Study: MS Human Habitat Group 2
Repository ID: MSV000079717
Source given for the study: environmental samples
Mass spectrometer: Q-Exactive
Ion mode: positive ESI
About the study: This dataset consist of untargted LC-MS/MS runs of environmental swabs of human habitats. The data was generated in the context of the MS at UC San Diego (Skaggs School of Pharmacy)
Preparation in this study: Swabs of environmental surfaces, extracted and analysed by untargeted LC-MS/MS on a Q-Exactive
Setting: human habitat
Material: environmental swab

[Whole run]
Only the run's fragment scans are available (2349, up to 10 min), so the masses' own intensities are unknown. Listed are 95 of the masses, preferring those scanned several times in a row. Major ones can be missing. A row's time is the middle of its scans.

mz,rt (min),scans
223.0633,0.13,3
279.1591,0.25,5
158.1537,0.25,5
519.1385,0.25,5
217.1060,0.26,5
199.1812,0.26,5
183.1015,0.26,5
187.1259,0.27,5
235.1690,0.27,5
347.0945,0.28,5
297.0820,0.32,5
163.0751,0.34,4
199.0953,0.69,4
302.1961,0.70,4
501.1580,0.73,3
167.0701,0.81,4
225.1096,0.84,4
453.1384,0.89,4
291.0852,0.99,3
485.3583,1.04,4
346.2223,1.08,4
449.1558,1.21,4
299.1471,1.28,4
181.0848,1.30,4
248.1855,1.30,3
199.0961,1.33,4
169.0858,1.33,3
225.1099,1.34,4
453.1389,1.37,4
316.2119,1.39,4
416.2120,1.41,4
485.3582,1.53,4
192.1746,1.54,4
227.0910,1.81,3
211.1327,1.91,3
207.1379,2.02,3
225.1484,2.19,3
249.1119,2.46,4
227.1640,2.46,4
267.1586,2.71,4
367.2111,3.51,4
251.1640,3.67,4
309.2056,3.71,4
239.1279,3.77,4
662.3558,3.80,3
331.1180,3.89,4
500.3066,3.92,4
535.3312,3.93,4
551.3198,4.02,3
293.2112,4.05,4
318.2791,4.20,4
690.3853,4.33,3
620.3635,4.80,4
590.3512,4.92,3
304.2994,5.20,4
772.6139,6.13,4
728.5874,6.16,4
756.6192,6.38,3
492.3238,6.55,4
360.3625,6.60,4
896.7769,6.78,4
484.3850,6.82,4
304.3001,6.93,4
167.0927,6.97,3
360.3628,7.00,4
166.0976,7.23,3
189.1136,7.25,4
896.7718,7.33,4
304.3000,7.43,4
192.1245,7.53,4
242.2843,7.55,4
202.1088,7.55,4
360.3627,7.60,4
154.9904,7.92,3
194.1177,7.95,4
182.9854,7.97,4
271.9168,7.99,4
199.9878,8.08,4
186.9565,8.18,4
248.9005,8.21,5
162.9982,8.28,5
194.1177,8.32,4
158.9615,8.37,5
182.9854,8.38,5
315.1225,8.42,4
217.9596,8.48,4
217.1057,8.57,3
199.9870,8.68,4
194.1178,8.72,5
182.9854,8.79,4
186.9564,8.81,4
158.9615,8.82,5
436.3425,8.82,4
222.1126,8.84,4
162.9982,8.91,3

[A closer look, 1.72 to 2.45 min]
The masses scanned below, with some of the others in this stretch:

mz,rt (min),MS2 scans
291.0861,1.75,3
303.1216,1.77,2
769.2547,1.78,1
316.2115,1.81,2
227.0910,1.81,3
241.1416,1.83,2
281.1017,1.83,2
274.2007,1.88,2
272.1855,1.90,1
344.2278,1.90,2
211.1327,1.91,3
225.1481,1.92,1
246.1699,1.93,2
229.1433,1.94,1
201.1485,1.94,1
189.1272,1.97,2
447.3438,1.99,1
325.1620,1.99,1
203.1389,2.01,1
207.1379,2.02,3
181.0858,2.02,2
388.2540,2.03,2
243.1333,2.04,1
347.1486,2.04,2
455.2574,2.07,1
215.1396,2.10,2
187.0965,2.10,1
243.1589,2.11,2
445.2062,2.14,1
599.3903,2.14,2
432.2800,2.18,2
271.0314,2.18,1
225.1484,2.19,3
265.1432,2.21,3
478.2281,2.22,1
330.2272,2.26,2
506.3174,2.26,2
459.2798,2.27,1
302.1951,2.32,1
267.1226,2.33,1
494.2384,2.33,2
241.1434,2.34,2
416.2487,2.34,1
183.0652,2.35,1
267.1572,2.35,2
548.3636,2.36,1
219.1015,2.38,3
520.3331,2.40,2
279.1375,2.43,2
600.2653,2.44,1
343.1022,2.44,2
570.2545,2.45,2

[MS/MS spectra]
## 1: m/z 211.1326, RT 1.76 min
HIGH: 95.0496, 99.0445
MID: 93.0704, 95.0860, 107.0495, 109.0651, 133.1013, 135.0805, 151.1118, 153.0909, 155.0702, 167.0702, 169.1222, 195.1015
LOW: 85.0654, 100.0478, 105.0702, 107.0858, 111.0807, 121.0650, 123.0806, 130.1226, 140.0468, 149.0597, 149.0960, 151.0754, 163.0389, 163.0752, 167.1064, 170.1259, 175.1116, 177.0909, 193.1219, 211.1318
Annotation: Ion formula C12H19O3+; adduct and structure open. Estimated probability 1.00.
Peak assignments: 211.1318: precursor; 195.1015: C11H15O3+ (CH4 lost); 193.1219: C12H17O2+ (H2O lost); 175.1116: C12H15O+ (2 H2O lost); 169.1222: C10H17O2+ (C2H2O lost); 167.0702: C9H11O3+ (C3H8 lost); 163.0752: C10H11O2+; 155.0702: C8H11O3+ (C4H8 lost); 153.0909: C9H13O2+ (C3H6O lost); 151.1118: C10H15O+ (C2H4O2 lost); 151.0754: C9H11O2+ (C3H8O lost); 149.0960: C10H13O+ (C2H6O2 lost); 149.0597: C9H9O2+; 135.0805: C9H11O+ (C3H8O2 lost); 123.0806: C8H11O+ (C4H8O2 lost); 111.0807: C7H11O+; 109.0651: C7H9O+; 107.0858: C8H11+; 107.0495: C7H7O+; 99.0445: C5H7O2+; 95.0860: C7H11+; 95.0496: C6H7O+; 93.0704: C7H9+

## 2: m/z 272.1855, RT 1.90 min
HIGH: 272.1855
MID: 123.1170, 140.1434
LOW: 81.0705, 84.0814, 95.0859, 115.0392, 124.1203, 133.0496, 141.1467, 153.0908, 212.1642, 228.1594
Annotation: Ion C14H26NO4+, likely [M+H]+ of C14H25NO4; structure open. Estimated probability 0.96.
Peak assignments: 272.1855: precursor; 228.1594: C12H22NO3+ (C2H4O lost); 212.1642: C12H22NO2+ (C2H4O2 lost); 140.1434: C9H18N+; 133.0496: C5H9O4+; 123.1170: C9H15+; 115.0392: C5H7O3+; 95.0859: C7H11+; 84.0814: C5H10N+; 81.0705: C6H9+
Chance of each structure for C14H25NO4 [M+H]+: CC1(C)CC(OC(=O)CCCC(=O)O)CC(C)(C)N1: 39%; COC(=O)CCC(=O)OC1CC(C)(C)NC(C)(C)C1: 24%; CC(CC(=O)OC1CC(C)(C)NC(C)(C)C1)C(=O)O: 5%; not listed: 32%

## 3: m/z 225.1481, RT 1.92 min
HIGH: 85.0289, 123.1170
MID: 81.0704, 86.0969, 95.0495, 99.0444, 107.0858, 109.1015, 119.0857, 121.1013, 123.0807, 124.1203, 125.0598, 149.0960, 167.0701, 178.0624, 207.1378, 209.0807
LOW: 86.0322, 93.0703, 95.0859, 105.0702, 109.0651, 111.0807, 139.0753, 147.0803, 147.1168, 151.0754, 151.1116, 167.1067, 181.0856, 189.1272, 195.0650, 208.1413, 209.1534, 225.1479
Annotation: Level 4: C13H21O3+.
Peak assignments: 225.1479: precursor; 207.1378: C13H19O2+ (H2O lost); 189.1272: C13H17O+ (2 H2O lost); 181.0856: C10H13O3+ (C3H8 lost); 167.1067: C10H15O2+ (C3H6O lost); 167.0701: C9H11O3+ (C4H10 lost); 151.1116: C10H15O+ (C3H6O2 lost); 151.0754: C9H11O2+ (C4H10O lost); 149.0960: C10H13O+ (C3H8O2 lost); 147.1168: C11H15+ (C2H6O3 lost); 147.0803: C10H11O+; 139.0753: C8H11O2+ (C5H10O lost); 125.0598: C7H9O2+; 123.1170: C9H15+; 123.0807: C8H11O+; 121.1013: C9H13+; 119.0857: C9H11+; 111.0807: C7H11O+; 109.1015: C8H13+; 109.0651: C7H9O+; 107.0858: C8H11+; 105.0702: C8H9+; 99.0444: C5H7O2+; 95.0859: C7H11+; 95.0495: C6H7O+; 93.0703: C7H9+; 85.0289: C4H5O2+; 81.0704: C6H9+

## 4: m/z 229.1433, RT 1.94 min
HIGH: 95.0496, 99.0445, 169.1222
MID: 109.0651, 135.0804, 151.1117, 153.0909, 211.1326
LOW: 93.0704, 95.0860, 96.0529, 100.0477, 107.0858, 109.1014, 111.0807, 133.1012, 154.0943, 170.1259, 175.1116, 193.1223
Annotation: Ion C12H21O4+, likely [M+H]+ of C12H20O4; structure open. Estimated probability 0.96.
Peak assignments: 211.1326: C12H19O3+ (H2O lost); 193.1223: C12H17O2+ (2 H2O lost); 175.1116: C12H15O+ (3 H2O lost); 169.1222: C10H17O2+ (C2H4O2 lost); 153.0909: C9H13O2+ (C3H8O2 lost); 151.1117: C10H15O+ (C2H6O3 lost); 135.0804: C9H11O+; 111.0807: C7H11O+; 109.0651: C7H9O+; 99.0445: C5H7O2+; 95.0860: C7H11+; 95.0496: C6H7O+; 93.0704: C7H9+

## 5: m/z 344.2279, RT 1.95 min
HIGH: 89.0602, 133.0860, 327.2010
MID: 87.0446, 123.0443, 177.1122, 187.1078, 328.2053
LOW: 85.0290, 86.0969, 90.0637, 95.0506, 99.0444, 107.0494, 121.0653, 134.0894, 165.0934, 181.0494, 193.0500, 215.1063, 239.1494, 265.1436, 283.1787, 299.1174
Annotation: C14H30O8, seen as [M+NH4]+; assigned to heptaethylene glycol, OCCOCCOCCOCCOCCOCCOCCO. Estimated probability 0.92. Likely class: Organooxygen compounds.
Peak assignments: 327.2010: C14H31O8+ (NH3 lost); 177.1122: C8H17O4+ (piece *CCOCCOCCOCCO); 123.0443: C7H7O2+; 107.0494: C7H7O+; 89.0602: C4H9O2+ (piece *CCOCCO); 87.0446: C4H7O2+
Chance of each structure for C14H30O8 [M+NH4]+: heptaethylene glycol, OCCOCCOCCOCCOCCOCCOCCO: 92%; not listed: 8%

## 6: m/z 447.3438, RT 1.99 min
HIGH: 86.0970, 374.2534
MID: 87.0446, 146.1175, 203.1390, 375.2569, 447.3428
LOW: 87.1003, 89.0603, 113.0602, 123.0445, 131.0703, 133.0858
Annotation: By mass alone: 89.0603 C4H9O2+, 87.0446 C4H7O2+, 86.0970 C5H12N+. Possible markers: 86.0970 (leucine or isoleucine immonium). Tentative formulas, best first: C23H47N2O6+, score 0.21.

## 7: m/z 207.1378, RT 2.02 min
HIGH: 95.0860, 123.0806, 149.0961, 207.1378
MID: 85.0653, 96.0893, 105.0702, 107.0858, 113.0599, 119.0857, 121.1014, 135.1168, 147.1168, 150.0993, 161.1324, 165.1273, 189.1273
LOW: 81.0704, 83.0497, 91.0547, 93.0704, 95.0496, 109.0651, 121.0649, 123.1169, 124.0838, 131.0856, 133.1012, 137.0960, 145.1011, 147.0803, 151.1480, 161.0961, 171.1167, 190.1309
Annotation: Ion formula C13H19O2+; adduct and structure open. Estimated probability 1.00.
Peak assignments: 207.1378: precursor; 189.1273: C13H17O+ (H2O lost); 171.1167: C13H15+ (2 H2O lost); 165.1273: C11H17O+ (C2H2O lost); 161.1324: C12H17+ (CH2O2 lost); 151.1480: C11H19+ (C2O2 lost); 149.0961: C10H13O+ (C3H6O lost); 147.1168: C11H15+ (C2H4O2 lost); 147.0803: C10H11O+ (C3H8O lost); 137.0960: C9H13O+ (C4H6O lost); 135.1168: C10H15+ (C3H4O2 lost); 131.0856: C10H11+ (C3H8O2 lost); 123.1169: C9H15+ (C4H4O2 lost); 123.0806: C8H11O+ (C5H8O lost); 121.1014: C9H13+ (C4H6O2 lost); 119.0857: C9H11+ (C4H8O2 lost); 113.0599: C6H9O2+ (C7H10 lost); 109.0651: C7H9O+ (C6H10O lost); 107.0858: C8H11+; 105.0702: C8H9+; 95.0860: C7H11+; 95.0496: C6H7O+; 93.0704: C7H9+; 85.0653: C5H9O+

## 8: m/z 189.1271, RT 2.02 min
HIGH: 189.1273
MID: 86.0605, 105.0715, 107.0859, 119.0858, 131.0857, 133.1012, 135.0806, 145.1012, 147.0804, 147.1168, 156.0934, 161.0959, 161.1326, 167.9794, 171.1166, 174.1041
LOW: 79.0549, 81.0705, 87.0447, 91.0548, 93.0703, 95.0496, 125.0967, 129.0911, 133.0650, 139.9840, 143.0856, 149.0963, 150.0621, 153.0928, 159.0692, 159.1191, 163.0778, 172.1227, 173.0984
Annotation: Ion formula C13H17O+; adduct and structure open. Estimated probability 1.00.
Peak assignments: 189.1273: precursor; 174.1041: C12H14O+•; 171.1166: C13H15+ (H2O lost); 161.1326: C12H17+ (CO lost); 161.0959: C11H13O+ (C2H4 lost); 156.0934: C12H12+•; 149.0963: C10H13O+ (C3H4 lost); 147.1168: C11H15+ (C2H2O lost); 147.0804: C10H11O+ (C3H6 lost); 145.1012: C11H13+ (C2H4O lost); 143.0856: C11H11+ (C2H6O lost); 135.0806: C9H11O+ (C4H6 lost); 133.0650: C9H9O+ (C4H8 lost); 131.0857: C10H11+ (C3H6O lost); 125.0967: C8H13O+ (C5H4 lost); 119.0858: C9H11+ (C4H6O lost); 107.0859: C8H11+ (C5H6O lost); 95.0496: C6H7O+ (C7H10 lost); 93.0703: C7H9+ (C6H8O lost); 91.0548: C7H7+ (C6H10O lost); 81.0705: C6H9+; 79.0549: C6H7+
Chance of each structure: CC1=CCC2(O1)C(C)=CC(=O)CC2(C)C as [M+H-H2O]+: 16%; 8-methyl-9-methylidenetricyclo[3.3.3.01,5]undec-7-en-2-one, C=C1CCC23CC=C(C)C12C(=O)CC3 as [M+H]+: 5%; 2,2,4-trimethyl-3-[(E)-3-oxobut-1-enyl]cyclohex-3-en-1-one, CC(=O)C=CC1=C(C)CCC(=O)C1(C)C as [M+H-H2O]+: 4%; not listed: 75%

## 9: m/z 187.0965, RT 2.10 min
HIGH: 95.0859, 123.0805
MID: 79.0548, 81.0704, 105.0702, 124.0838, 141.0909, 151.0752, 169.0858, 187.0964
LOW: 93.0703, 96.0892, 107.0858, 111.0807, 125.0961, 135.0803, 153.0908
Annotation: Ion formula C9H15O4+; adduct and structure open. Estimated probability 1.00.
Peak assignments: 187.0964: precursor; 169.0858: C9H13O3+ (H2O lost); 151.0752: C9H11O2+ (2 H2O lost); 141.0909: C8H13O2+ (CH2O2 lost); 125.0961: C8H13O+ (CH2O3 lost); 123.0805: C8H11O+ (CH2O2 + H2O lost); 111.0807: C7H11O+ (C2H4O3 lost); 107.0858: C8H11+ (CH4O4 lost); 105.0702: C8H9+; 95.0859: C7H11+ (C2H4O4 lost); 93.0703: C7H9+ (C2H6O4 lost); 81.0704: C6H9+; 79.0548: C6H7+

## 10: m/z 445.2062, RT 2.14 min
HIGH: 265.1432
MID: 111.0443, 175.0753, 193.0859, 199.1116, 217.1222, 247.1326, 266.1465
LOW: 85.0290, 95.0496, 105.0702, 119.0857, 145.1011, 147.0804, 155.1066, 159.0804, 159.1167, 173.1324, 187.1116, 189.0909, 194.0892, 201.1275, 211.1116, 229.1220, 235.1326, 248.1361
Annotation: C21H32O10, [M+H]+, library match (level 2). SMILES CC(C=CC1(O)C2(C)COC1(C)CC(OC1OC(CO)C(O)C(O)C1O)C2)=CC(=O)O A positional isomer or stereoisomer could give the same spectrum. Compound class: Lipids and lipid-like molecules / Prenol lipids.
Peak assignments: 265.1432: C15H21O4+; 247.1326: C15H19O3+; 229.1220: C15H17O2+; 217.1222: C14H17O2+; 211.1116: C15H15O+; 201.1275: C14H17O+; 199.1116: C14H15O+; 193.0859: C11H13O3+; 189.0909: C12H13O2+; 187.1116: C13H15O+; 175.0753: C11H11O2+; 173.1324: C13H17+; 159.1167: C12H15+; 159.0804: C11H11O+; 147.0804: C10H11O+; 145.1011: C11H13+; 119.0857: C9H11+; 111.0443: C6H7O2+; 105.0702: C8H9+; 95.0496: C6H7O+; 85.0290: C4H5O2+

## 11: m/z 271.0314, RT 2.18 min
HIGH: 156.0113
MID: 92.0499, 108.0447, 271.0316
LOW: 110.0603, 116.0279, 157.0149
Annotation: [M+H]+ of sulfamethizole (C9H10N4O2S2); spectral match. Cc1nnc(NS(=O)(=O)c2ccc(N)cc2)s1.
Peak assignments: 271.0316: precursor; 156.0113: C6H6NO2S+ (piece *S(=O)(=O)c1ccc(N)cc1); 116.0279: C3H6N3S+; 108.0447: C6H6NO+; 92.0499: C6H6N+ (piece *c1ccc(N)cc1)

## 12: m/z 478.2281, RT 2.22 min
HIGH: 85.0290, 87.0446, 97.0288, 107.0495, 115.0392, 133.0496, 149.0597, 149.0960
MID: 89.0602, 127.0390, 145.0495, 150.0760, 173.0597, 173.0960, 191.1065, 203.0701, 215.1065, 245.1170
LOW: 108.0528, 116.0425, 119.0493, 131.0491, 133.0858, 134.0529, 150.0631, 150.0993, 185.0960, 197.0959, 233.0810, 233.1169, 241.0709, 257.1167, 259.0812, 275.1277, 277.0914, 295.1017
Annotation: [M+NH4]+ of C21H32O11; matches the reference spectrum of c1cc(CCC(C)OC2OC(COC3OCC(O)(CO)C3O)C(O)C(O)C2O)ccc1O. Regioisomers cannot be ruled out by MS2. Compound class: Fatty Acyls.
Peak assignments: 295.1017: C11H19O9+; 277.0914: C11H17O8+; 259.0812: C11H15O7+; 257.1167: C16H17O3+; 245.1170: C15H17O3+; 241.0709: C11H13O6+; 233.1169: C14H17O3+; 233.0810: C13H13O4+; 215.1065: C14H15O2+; 203.0701: C12H11O3+; 197.0959: C14H13O+; 191.1065: C12H15O2+; 185.0960: C13H13O+; 173.0960: C12H13O+; 173.0597: C11H9O2+; 150.0760: C5H12NO4+; 149.0960: C10H13O+; 149.0597: C9H9O2+; 145.0495: C6H9O4+; 133.0496: C5H9O4+; 131.0491: C9H7O+; 127.0390: C6H7O3+; 115.0392: C5H7O3+; 107.0495: C7H7O+; 97.0288: C5H5O2+; 87.0446: C4H7O2+; 85.0290: C4H5O2+

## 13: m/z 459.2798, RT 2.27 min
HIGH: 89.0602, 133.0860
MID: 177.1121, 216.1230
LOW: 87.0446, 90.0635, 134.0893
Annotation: C20H42O11, seen as [M+H]+; assigned to decaethylene glycol, OCCOCCOCCOCCOCCOCCOCCOCCOCCOCCO. Estimated probability 0.90. Likely class: Organooxygen compounds.
Peak assignments: 177.1121: C8H17O4+ (piece *CCOCCOCCOCCO); 89.0602: C4H9O2+ (piece *CCOCCO); 87.0446: C4H7O2+
Chance of each structure for C20H42O11 [M+H]+: decaethylene glycol, OCCOCCOCCOCCOCCOCCOCCOCCOCCOCCO: 90%; not listed: 10%

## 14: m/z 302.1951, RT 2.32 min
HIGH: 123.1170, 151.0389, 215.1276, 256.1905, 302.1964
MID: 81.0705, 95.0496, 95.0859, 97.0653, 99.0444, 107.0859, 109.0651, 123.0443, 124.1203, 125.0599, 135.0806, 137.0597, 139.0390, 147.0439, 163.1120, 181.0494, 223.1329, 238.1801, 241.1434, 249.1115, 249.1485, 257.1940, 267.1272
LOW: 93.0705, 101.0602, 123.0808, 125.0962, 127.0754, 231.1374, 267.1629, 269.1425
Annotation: Ion formula C15H28NO5+; adduct and structure open. Estimated probability 0.99.
Peak assignments: 302.1964: precursor; 256.1905: C14H26NO3+ (CH2O2 lost); 249.1485: C15H21O3+ (2 H2O + NH3 lost); 241.1434: C13H21O4+ (C2H7NO lost); 238.1801: C14H24NO2+ (CH2O2 + H2O lost); 231.1374: C15H19O2+; 223.1329: C13H19O3+; 215.1276: C11H19O4+ (C4H9NO lost); 163.1120: C11H15O+; 151.0389: C8H7O3+; 147.0439: C9H7O2+; 139.0390: C7H7O3+; 137.0597: C8H9O2+; 135.0806: C9H11O+; 127.0754: C7H11O2+; 125.0962: C8H13O+; 125.0599: C7H9O2+; 123.1170: C9H15+; 123.0808: C8H11O+; 123.0443: C7H7O2+; 109.0651: C7H9O+; 107.0859: C8H11+; 101.0602: C5H9O2+; 99.0444: C5H7O2+; 97.0653: C6H9O+; 95.0859: C7H11+; 95.0496: C6H7O+; 93.0705: C7H9+; 81.0705: C6H9+

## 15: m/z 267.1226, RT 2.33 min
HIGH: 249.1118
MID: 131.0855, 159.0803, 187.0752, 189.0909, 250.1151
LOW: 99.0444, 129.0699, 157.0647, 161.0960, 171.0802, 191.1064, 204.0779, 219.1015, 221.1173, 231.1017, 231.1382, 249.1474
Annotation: Ion C14H19O5+, likely [M+H]+ of C14H18O5; structure open. Estimated probability 0.95.
Peak assignments: 249.1118: C14H17O4+ (H2O lost); 231.1017: C14H15O3+ (2 H2O lost); 219.1015: C13H15O3+ (CH4O2 lost); 189.0909: C12H13O2+ (C2H6O3 lost); 187.0752: C12H11O2+; 161.0960: C11H13O+; 159.0803: C11H11O+; 131.0855: C10H11+; 129.0699: C10H9+

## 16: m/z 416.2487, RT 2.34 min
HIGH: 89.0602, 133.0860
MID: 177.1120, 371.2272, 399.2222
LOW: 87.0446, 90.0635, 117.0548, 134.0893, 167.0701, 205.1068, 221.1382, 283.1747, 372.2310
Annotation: Ion C17H38NO10+, likely [M+NH4]+ of C17H34O10; structure open. Estimated probability 0.92.
Peak assignments: 399.2222: C17H35O10+ (NH3 lost); 371.2272: C16H35O9+ (CH3NO lost); 205.1068: C9H17O5+; 177.1120: C8H17O4+; 89.0602: C4H9O2+
Chance of each structure for C17H34O10 [M+NH4]+: O=COCCOCCOCCOCCOCCOCCOCCOCCO (in silico): 20%; not listed: 80%

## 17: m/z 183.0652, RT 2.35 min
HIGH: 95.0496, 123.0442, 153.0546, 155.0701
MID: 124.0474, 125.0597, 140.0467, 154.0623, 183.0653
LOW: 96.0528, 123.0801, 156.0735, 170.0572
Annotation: Ion C9H11O4+, likely [M+H]+ of C9H10O4; structure open. Estimated probability 0.98.
Peak assignments: 183.0653: precursor; 155.0701: C8H11O3+ (CO lost); 154.0623: C8H10O3+•; 153.0546: C8H9O3+ (CH2O lost); 140.0467: C7H8O3+•; 125.0597: C7H9O2+ (C2H2O2 lost); 123.0442: C7H7O2+ (C2H4O2 lost); 95.0496: C6H7O+ (C3H4O3 lost)
Chance of each structure for C9H10O4 [M+H]+: Syringaldehyde, COc1cc(C=O)cc(OC)c1O: 29%; 5-hydroxy-2,4-dimethoxybenzaldehyde, COc1cc(OC)c(C=O)cc1O: 3%; 4-hydroxy-2,5-dimethoxybenzaldehyde, COc1cc(C=O)c(OC)cc1O: 3%; not listed: 65%

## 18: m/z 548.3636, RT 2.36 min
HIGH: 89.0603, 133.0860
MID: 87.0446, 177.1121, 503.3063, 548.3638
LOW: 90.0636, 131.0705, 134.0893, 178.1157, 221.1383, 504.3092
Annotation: Ion C24H54NO12+, likely [M+NH4]+ of C24H50O12; structure open. Estimated probability 0.94. Likely class: Organooxygen compounds.
Peak assignments: 548.3638: precursor; 503.3063: C22H47O12+ (C2H7N lost); 221.1383: C10H21O5+; 177.1121: C8H17O4+; 131.0705: C6H11O3+; 89.0603: C4H9O2+; 87.0446: C4H7O2+
Chance of each structure for C24H50O12 [M+NH4]+: CCOCCOCCOCCOCCOCCOCCOCCOCCOCCOCCOCCO (in silico): 13%; not listed: 87%

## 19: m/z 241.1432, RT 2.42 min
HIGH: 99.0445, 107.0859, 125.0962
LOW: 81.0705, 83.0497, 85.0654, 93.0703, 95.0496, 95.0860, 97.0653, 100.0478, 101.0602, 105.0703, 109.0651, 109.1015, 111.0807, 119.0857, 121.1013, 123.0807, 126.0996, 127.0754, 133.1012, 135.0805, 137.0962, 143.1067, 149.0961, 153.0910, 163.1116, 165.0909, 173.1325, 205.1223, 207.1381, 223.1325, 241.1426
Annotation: Ion C13H21O4+, likely [M+H]+ of C13H20O4; structure open. Estimated probability 0.83.
Peak assignments: 241.1426: precursor; 223.1325: C13H19O3+ (H2O lost); 165.0909: C10H13O2+ (C3H8O2 lost); 163.1116: C11H15O+ (C2H6O3 lost); 153.0910: C9H13O2+ (C4H8O2 lost); 149.0961: C10H13O+ (C3H8O3 lost); 143.1067: C8H15O2+ (C5H6O2 lost); 137.0962: C9H13O+; 135.0805: C9H11O+; 127.0754: C7H11O2+; 125.0962: C8H13O+; 123.0807: C8H11O+; 121.1013: C9H13+; 119.0857: C9H11+; 109.0651: C7H9O+; 107.0859: C8H11+; 101.0602: C5H9O2+; 99.0445: C5H7O2+; 95.0860: C7H11+; 95.0496: C6H7O+; 93.0703: C7H9+; 85.0654: C5H9O+; 83.0497: C5H7O+; 81.0705: C6H9+
Chance of each structure for C13H20O4 [M+H]+: 6,6-dimethylundecane-2,5,7,10-tetrone, CC(=O)CCC(=O)C(C)(C)C(=O)CCC(C)=O (in silico): 13%; tridecane-2,5,9,12-tetrone, CC(=O)CCC(=O)CCCC(=O)CCC(C)=O: 8%; CC12CCC3(OO1)C(C)(C)CCC(=O)C3(C)O2: 3%; not listed: 76%

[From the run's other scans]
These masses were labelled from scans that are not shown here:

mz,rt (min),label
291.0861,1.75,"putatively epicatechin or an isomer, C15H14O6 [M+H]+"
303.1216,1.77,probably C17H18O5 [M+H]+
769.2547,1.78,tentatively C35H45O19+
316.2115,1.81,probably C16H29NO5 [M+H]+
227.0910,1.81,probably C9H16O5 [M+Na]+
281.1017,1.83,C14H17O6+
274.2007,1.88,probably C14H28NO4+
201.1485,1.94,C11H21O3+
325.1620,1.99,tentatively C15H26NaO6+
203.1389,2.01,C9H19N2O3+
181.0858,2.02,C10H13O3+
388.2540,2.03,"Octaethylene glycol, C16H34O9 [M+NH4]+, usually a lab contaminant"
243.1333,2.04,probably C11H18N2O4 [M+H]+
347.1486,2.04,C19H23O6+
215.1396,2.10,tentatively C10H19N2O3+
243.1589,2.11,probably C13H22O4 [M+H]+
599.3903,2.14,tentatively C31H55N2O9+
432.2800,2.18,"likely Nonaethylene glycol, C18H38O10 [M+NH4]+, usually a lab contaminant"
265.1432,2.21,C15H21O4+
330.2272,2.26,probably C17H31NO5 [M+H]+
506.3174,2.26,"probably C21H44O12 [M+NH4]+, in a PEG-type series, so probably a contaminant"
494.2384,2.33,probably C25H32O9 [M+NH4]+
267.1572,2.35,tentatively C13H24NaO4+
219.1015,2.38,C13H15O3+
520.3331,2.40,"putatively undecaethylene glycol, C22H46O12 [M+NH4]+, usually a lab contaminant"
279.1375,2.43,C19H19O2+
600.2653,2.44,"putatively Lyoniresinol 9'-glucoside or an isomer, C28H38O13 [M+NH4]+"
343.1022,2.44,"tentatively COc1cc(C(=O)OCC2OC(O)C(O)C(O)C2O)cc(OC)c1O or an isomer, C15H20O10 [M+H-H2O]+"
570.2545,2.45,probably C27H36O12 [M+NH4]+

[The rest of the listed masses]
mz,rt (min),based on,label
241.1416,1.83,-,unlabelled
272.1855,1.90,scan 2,probably C14H25NO4 [M+H]+
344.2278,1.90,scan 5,"heptaethylene glycol, C14H30O8 [M+NH4]+, usually a lab contaminant"
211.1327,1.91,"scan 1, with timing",probably [M+H-H2O]+ of the molecule that gives 229.1433 (C12H20O4)
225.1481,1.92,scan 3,C13H21O3+
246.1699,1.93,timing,probably [M+NH4]+ of the molecule that gives 229.1433 (C12H20O4)
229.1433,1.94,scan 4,probably C12H20O4 [M+H]+
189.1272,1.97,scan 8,C13H17O+
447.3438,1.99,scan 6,unlabelled
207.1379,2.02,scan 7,C13H19O2+
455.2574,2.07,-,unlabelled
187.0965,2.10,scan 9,C9H15O4+
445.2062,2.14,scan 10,"putatively CC(C=CC1(O)C2(C)COC1(C)CC(OC1OC(CO)C(O)C(O)C1O)C2)=CC(=O)O or an isomer, C21H32O10 [M+H]+"
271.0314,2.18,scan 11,"putatively sulfamethizole, C9H10N4O2S2 [M+H]+, often an added standard"
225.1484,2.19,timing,probably [M+H-H2O]+ of the molecule that gives 243.1589 (C13H22O4)
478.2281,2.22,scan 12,"putatively CC(CCc1ccc(O)cc1)OC1OC(COC2OCC(O)(CO)C2O)C(O)C(O)C1O or an isomer, C21H32O11 [M+NH4]+"
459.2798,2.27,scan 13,"decaethylene glycol, C20H42O11 [M+H]+, usually a lab contaminant"
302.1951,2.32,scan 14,C15H28NO5+
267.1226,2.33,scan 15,probably C14H18O5 [M+H]+
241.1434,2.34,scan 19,probably C13H20O4 [M+H]+
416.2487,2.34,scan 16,"probably C17H34O10 [M+NH4]+, in a PEG-type series, so probably a contaminant"
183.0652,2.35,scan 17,probably C9H10O4 [M+H]+
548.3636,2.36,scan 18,"probably C24H50O12 [M+NH4]+, in a PEG-type series, so probably a contaminant"

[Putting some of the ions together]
- At 1.94 min, 3 masses probably come from one molecule, C12H20O4: 229.1433 [M+H]+, 246.1699 [M+NH4]+ and 211.1327 [M+H-H2O]+.
- At 2.11 min, 2 masses probably come from one molecule, C13H22O4: 243.1589 [M+H]+ and 225.1484 [M+H-H2O]+.